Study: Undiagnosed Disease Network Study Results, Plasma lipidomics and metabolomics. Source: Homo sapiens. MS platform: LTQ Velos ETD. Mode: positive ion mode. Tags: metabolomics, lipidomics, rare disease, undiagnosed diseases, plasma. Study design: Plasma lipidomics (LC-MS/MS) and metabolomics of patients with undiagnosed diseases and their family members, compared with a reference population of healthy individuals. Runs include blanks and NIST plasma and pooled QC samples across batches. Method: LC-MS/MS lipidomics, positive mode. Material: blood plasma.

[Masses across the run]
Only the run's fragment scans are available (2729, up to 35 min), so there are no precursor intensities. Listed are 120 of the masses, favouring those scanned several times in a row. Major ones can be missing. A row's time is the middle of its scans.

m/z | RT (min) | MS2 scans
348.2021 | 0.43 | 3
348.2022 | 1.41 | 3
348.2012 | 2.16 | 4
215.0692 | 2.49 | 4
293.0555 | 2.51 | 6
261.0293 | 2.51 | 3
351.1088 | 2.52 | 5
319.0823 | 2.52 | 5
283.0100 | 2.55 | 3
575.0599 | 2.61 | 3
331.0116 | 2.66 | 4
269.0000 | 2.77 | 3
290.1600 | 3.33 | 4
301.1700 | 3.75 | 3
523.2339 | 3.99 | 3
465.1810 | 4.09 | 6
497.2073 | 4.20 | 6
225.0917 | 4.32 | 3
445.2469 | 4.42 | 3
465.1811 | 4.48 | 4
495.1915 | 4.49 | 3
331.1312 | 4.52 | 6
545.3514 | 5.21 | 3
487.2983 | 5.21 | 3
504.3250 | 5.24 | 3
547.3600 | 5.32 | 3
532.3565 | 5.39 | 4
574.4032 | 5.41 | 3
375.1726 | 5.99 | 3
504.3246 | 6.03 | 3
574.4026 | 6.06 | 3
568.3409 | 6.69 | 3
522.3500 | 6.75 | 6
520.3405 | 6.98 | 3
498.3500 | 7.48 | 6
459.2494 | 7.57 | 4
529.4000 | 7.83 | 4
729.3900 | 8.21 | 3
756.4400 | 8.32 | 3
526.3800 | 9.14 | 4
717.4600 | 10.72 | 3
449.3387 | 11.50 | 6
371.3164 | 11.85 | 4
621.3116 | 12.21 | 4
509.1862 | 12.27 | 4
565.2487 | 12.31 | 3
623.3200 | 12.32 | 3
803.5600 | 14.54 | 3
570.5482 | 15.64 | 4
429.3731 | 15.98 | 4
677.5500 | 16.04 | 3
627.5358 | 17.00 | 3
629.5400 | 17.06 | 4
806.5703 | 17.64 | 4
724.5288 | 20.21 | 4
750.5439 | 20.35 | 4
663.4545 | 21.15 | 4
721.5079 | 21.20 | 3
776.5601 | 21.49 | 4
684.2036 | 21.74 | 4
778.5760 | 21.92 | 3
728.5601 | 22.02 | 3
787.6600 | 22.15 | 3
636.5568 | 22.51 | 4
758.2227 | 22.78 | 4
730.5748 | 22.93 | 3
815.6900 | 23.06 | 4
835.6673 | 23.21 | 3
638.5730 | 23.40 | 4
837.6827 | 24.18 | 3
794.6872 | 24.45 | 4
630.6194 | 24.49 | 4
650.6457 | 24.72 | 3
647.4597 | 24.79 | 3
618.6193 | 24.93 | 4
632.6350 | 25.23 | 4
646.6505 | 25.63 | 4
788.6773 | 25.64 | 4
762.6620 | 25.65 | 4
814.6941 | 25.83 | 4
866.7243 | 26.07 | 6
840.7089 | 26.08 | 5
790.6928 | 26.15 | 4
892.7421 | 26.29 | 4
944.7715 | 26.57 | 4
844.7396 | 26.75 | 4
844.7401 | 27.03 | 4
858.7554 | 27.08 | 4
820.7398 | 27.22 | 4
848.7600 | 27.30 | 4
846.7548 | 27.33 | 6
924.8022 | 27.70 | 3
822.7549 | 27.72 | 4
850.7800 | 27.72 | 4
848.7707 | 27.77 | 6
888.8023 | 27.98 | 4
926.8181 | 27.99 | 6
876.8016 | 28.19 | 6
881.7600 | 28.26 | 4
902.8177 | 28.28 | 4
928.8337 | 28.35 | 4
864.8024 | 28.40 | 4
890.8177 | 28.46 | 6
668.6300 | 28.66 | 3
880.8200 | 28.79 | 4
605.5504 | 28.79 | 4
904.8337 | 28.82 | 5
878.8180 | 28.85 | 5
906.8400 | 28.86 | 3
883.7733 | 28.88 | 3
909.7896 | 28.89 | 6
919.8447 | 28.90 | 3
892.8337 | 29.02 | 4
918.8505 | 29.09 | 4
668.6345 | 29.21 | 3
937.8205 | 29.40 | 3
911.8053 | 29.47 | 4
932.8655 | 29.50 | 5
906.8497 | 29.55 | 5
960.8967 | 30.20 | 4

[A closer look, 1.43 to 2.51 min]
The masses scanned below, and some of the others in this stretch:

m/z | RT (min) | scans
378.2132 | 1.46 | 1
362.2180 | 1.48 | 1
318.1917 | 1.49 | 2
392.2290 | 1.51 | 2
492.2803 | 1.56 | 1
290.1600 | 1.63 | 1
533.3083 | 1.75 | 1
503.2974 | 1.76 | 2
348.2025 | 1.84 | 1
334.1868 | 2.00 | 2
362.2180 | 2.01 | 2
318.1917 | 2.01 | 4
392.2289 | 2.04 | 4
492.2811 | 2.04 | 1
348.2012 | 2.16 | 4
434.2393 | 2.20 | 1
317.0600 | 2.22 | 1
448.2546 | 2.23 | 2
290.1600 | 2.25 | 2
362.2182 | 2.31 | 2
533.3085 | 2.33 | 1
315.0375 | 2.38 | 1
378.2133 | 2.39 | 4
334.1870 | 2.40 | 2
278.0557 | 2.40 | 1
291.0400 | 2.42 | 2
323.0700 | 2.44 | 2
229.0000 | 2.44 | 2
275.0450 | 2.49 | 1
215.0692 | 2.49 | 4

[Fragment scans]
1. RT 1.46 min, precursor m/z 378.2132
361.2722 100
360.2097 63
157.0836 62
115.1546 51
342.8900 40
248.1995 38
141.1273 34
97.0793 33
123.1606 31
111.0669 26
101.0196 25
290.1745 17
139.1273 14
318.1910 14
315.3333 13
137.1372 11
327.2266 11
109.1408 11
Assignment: Ion formula probably C17H32NO8+. This scan alone may not settle the call. Much of the strong signal is not assigned to this ion.

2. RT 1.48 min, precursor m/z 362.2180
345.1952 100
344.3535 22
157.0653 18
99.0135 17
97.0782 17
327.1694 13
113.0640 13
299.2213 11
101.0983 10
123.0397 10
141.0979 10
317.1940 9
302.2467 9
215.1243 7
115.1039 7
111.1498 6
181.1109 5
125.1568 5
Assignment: Composition C17H32NO7+; not identified further. This scan alone may not settle the call.

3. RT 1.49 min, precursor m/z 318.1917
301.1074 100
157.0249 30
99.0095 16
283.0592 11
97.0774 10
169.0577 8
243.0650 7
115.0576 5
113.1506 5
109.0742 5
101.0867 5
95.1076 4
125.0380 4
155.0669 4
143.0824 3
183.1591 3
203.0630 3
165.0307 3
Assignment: Composition C15H28NO6+; not identified further. This scan alone may not settle the call. Much of the strong signal is not assigned to this ion.

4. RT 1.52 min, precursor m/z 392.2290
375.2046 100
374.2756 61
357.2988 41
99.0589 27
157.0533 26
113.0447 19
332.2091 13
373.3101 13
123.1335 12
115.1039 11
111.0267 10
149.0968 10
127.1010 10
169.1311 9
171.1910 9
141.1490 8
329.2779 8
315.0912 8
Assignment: Ion formula probably C19H30N5O4+. This scan alone may not settle the call.

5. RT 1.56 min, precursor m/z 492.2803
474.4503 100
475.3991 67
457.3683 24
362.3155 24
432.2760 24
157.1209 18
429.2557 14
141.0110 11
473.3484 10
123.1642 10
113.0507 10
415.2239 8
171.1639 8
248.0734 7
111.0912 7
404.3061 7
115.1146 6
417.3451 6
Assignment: Composition C23H42NO10+; not identified further. This scan alone may not settle the call. Much of the strong signal is not assigned to this ion.

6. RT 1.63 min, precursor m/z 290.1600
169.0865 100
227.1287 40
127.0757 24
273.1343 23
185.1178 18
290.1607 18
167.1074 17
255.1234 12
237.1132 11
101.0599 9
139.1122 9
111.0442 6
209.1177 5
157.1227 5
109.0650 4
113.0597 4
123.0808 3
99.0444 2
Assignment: Ion C13H24NO6+, likely [M+NH4]+ of C13H20O6; structure open. Confidence 0.91.
Structure candidates for C13H20O6 [M+NH4]+, most likely first:
6,8-dioxotridecanedioic acid, O=C(O)CCCCC(=O)CC(=O)CCCCC(=O)O, p=5%
CCC1CC(=O)OC(C)CC(=O)OC(C)CC(=O)O1, p=3%
CC(C)(CC(=O)CC(=O)CC(C)(C)C(=O)O)C(=O)O (in silico), p=3%
not listed, p=89%
Assigned peaks:
101.0599: C5H9O2+
109.0650: C7H9O+
111.0442: C6H7O2+
127.0757: C7H11O2+
139.1122: C9H15O+
157.1227: C9H17O2+
167.1074: C10H15O2+
169.0865: C9H13O3+
185.1178: C10H17O3+
209.1177: C12H17O3+
227.1287: C12H19O4+ (CH5NO2 lost)
237.1132: C13H17O4+ (2 H2O + NH3 lost)
255.1234: C13H19O5+ (H2O + NH3 lost)
273.1343: C13H21O6+ (NH3 lost)
290.1607: precursor

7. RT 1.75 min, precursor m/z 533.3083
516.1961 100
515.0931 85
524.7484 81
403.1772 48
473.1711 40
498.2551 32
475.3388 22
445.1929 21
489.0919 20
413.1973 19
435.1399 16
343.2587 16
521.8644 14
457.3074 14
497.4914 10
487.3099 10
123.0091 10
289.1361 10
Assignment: Ion formula probably C28H46NaO8+. This scan alone may not settle the call. Much of the strong signal is not assigned to this ion.

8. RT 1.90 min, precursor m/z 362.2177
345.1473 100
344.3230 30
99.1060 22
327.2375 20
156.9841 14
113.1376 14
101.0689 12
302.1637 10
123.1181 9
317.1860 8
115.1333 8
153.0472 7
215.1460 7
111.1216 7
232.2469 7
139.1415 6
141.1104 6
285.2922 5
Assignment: Composition C17H32NO7+; not identified further. This scan alone may not settle the call. Much of the strong signal is not assigned to this ion.

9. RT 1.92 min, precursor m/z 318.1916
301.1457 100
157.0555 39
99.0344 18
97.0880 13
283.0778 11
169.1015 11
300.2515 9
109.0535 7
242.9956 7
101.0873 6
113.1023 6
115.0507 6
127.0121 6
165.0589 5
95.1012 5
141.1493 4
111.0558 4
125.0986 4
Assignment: Composition C15H28NO6+; not identified further. This scan alone may not settle the call. Much of the strong signal is not assigned to this ion.

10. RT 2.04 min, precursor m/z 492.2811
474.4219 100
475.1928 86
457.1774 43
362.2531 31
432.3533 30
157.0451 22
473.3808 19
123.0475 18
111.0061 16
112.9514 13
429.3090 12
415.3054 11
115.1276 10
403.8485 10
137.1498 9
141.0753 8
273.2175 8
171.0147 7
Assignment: Composition C23H42NO10+; not identified further. This scan alone may not settle the call. Much of the strong signal is not assigned to this ion.

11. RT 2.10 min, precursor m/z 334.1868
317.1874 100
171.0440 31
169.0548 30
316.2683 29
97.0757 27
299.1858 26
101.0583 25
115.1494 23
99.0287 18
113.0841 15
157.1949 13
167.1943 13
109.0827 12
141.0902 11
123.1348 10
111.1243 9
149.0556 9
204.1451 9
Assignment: Composition C15H28NO7+; not identified further. This scan alone may not settle the call. Much of the strong signal is not assigned to this ion.

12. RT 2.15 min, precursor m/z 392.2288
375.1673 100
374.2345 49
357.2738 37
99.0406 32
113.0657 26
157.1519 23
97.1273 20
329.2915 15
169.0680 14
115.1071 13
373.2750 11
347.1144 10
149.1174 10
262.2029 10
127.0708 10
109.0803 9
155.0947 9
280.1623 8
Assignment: Ion formula probably C18H34NO8+. This scan alone may not settle the call. Much of the strong signal is not assigned to this ion.

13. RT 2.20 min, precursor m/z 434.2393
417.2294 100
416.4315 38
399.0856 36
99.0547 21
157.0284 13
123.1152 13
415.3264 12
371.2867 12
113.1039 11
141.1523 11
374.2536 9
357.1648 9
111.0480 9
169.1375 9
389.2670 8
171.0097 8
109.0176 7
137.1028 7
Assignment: Ion formula probably C20H36NO9+. This scan alone may not settle the call. Much of the strong signal is not assigned to this ion.

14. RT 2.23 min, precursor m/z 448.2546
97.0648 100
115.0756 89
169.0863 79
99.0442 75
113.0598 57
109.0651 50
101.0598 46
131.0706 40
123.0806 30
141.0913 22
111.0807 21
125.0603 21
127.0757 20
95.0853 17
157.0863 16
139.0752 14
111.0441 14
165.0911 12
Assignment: Ion formula probably C21H38NO9+. Confidence 0.59.
Assigned peaks:
95.0853: C7H11+
97.0648: C6H9O+
99.0442: C5H7O2+
101.0598: C5H9O2+
109.0651: C7H9O+
111.0441: C6H7O2+
111.0807: C7H11O+
113.0598: C6H9O2+
115.0756: C6H11O2+
123.0806: C8H11O+
125.0603: C7H9O2+
127.0757: C7H11O2+
131.0706: C6H11O3+
139.0752: C8H11O2+
141.0913: C8H13O2+
157.0863: C8H13O3+
165.0911: C10H13O2+
169.0863: C9H13O3+

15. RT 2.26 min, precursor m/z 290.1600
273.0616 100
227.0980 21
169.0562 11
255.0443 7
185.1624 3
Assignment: Composition C13H24NO6+; not identified further. This scan alone may not settle the call. Much of the strong signal is not assigned to this ion.

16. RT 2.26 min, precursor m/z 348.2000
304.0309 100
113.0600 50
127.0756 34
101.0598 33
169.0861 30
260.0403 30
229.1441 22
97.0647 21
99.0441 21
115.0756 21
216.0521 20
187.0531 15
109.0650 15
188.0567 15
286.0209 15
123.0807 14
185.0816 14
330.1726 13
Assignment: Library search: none. Formula: undetermined. Small ions: 115.0756 C6H11O2+, 113.0600 C6H9O2+.

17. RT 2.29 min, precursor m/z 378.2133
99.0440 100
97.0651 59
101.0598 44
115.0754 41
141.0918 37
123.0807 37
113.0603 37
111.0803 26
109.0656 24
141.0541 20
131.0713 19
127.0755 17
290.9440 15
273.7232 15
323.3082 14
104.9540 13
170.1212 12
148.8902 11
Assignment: Ion formula probably C17H32NO8+. This spectrum alone may not be enough to confirm it. Confidence 0.68.
Assigned peaks:
97.0651: C6H9O+
99.0440: C5H7O2+
101.0598: C5H9O2+
109.0656: C7H9O+
111.0803: C7H11O+
113.0603: C6H9O2+
115.0754: C6H11O2+
123.0807: C8H11O+
127.0755: C7H11O2+
131.0713: C6H11O3+
141.0541: C7H9O3+
141.0918: C8H13O2+

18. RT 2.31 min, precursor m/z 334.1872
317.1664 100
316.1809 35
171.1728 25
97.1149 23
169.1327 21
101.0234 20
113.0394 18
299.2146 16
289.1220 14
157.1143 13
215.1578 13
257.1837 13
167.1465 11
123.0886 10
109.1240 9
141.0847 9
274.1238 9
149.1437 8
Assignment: Ion formula probably C15H28NO7+. This scan alone may not settle the call. Much of the strong signal is not assigned to this ion.

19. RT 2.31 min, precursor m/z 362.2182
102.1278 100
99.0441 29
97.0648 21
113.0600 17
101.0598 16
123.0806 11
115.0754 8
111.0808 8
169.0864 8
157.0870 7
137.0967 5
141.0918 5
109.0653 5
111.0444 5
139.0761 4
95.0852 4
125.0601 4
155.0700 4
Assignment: Composition C17H32NO7+; not identified further. This scan alone may not settle the call. Confidence 0.95.
Assigned peaks:
95.0852: C7H11+
97.0648: C6H9O+
99.0441: C5H7O2+
101.0598: C5H9O2+
109.0653: C7H9O+
111.0444: C6H7O2+
111.0808: C7H11O+
113.0600: C6H9O2+
115.0754: C6H11O2+
123.0806: C8H11O+
137.0967: C9H13O+
139.0761: C8H11O2+
141.0918: C8H13O2+
157.0870: C8H13O3+
169.0864: C9H13O3+

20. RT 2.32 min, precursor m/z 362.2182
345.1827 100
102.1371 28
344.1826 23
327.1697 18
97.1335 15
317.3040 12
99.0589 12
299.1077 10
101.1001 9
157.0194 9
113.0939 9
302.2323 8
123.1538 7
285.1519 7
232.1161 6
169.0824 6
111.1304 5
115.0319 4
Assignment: Composition C17H32NO7+; not identified further. This scan alone may not settle the call. Much of the strong signal is not assigned to this ion.

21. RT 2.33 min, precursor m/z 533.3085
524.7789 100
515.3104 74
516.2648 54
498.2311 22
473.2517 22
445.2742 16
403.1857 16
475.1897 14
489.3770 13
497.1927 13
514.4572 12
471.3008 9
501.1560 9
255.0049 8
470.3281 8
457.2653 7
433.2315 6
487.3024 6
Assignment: Ion formula probably C30H45O8+. This scan alone may not settle the call. Much of the strong signal is not assigned to this ion.

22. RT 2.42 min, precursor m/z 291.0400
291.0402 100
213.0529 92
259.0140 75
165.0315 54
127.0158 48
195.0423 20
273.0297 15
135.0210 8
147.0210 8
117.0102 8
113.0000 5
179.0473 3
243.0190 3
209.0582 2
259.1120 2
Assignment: Reads as metal adduct ion. Confidence 0.50.

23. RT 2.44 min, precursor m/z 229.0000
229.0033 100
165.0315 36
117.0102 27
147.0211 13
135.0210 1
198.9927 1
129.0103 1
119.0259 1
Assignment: Likely calcium adduct ion: CaC5H7N3O5+. Confidence 0.56.

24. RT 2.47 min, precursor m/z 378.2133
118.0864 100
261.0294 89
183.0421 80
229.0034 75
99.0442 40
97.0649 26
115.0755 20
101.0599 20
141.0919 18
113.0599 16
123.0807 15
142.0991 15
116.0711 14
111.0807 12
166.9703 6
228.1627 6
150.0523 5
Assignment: Ion formula probably C17H32NO8+. Another ion of the same compound would help confirm this. Confidence 0.52.
Assigned peaks:
97.0649: C6H9O+
99.0442: C5H7O2+
101.0599: C5H9O2+
111.0807: C7H11O+
113.0599: C6H9O2+
115.0755: C6H11O2+
123.0807: C8H11O+
141.0919: C8H13O2+

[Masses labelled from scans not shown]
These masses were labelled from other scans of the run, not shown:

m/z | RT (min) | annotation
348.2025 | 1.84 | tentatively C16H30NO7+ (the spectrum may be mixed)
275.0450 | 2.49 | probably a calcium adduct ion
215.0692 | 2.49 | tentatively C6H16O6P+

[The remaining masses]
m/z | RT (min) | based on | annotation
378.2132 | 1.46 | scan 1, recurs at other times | tentatively C17H32NO8+ (the spectrum may be mixed) (perhaps background, or a peak's tail)
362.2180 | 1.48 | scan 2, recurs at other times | probably C17H32NO7+ (perhaps background, or a peak's tail)
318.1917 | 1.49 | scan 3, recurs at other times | probably C15H28NO6+ (the spectrum may be mixed) (perhaps background, or a peak's tail)
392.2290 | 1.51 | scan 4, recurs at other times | tentatively C19H30N5O4+ (perhaps background, or a peak's tail)
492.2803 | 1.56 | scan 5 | probably C23H42NO10+ (the spectrum may be mixed)
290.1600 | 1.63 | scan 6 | probably C13H20O6 [M+NH4]+
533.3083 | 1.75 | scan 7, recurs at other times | tentatively C28H46NaO8+ (the spectrum may be mixed) (perhaps background, or a peak's tail)
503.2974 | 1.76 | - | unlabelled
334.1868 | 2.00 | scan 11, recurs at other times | probably C15H28NO7+ (the spectrum may be mixed) (perhaps background, or a peak's tail)
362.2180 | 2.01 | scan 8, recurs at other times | probably C17H32NO7+ (the spectrum may be mixed) (perhaps background, or a peak's tail)
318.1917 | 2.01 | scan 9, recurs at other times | probably C15H28NO6+ (the spectrum may be mixed) (perhaps background, or a peak's tail)
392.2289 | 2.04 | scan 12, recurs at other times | tentatively C18H34NO8+ (the spectrum may be mixed) (perhaps background, or a peak's tail)
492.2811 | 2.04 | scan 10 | probably C23H42NO10+ (the spectrum may be mixed)
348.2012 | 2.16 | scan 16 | unlabelled
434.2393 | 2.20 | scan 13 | tentatively C20H36NO9+ (the spectrum may be mixed)
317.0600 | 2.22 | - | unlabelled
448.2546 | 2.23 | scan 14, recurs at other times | tentatively C21H38NO9+ (perhaps background, or a peak's tail)
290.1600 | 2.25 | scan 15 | probably C13H24NO6+ (the spectrum may be mixed)
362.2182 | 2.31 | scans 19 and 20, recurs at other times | probably C17H32NO7+ (perhaps background, or a peak's tail)
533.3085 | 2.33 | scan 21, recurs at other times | tentatively C30H45O8+ (the spectrum may be mixed) (perhaps background, or a peak's tail)
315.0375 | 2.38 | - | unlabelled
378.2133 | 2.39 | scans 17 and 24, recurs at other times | tentatively C17H32NO8+ (perhaps background, or a peak's tail)
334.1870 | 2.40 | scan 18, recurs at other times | tentatively C15H28NO7+ (the spectrum may be mixed) (perhaps background, or a peak's tail)
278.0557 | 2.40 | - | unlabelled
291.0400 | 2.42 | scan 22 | probably a metal adduct ion
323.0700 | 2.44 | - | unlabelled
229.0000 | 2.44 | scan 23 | probably a calcium adduct ion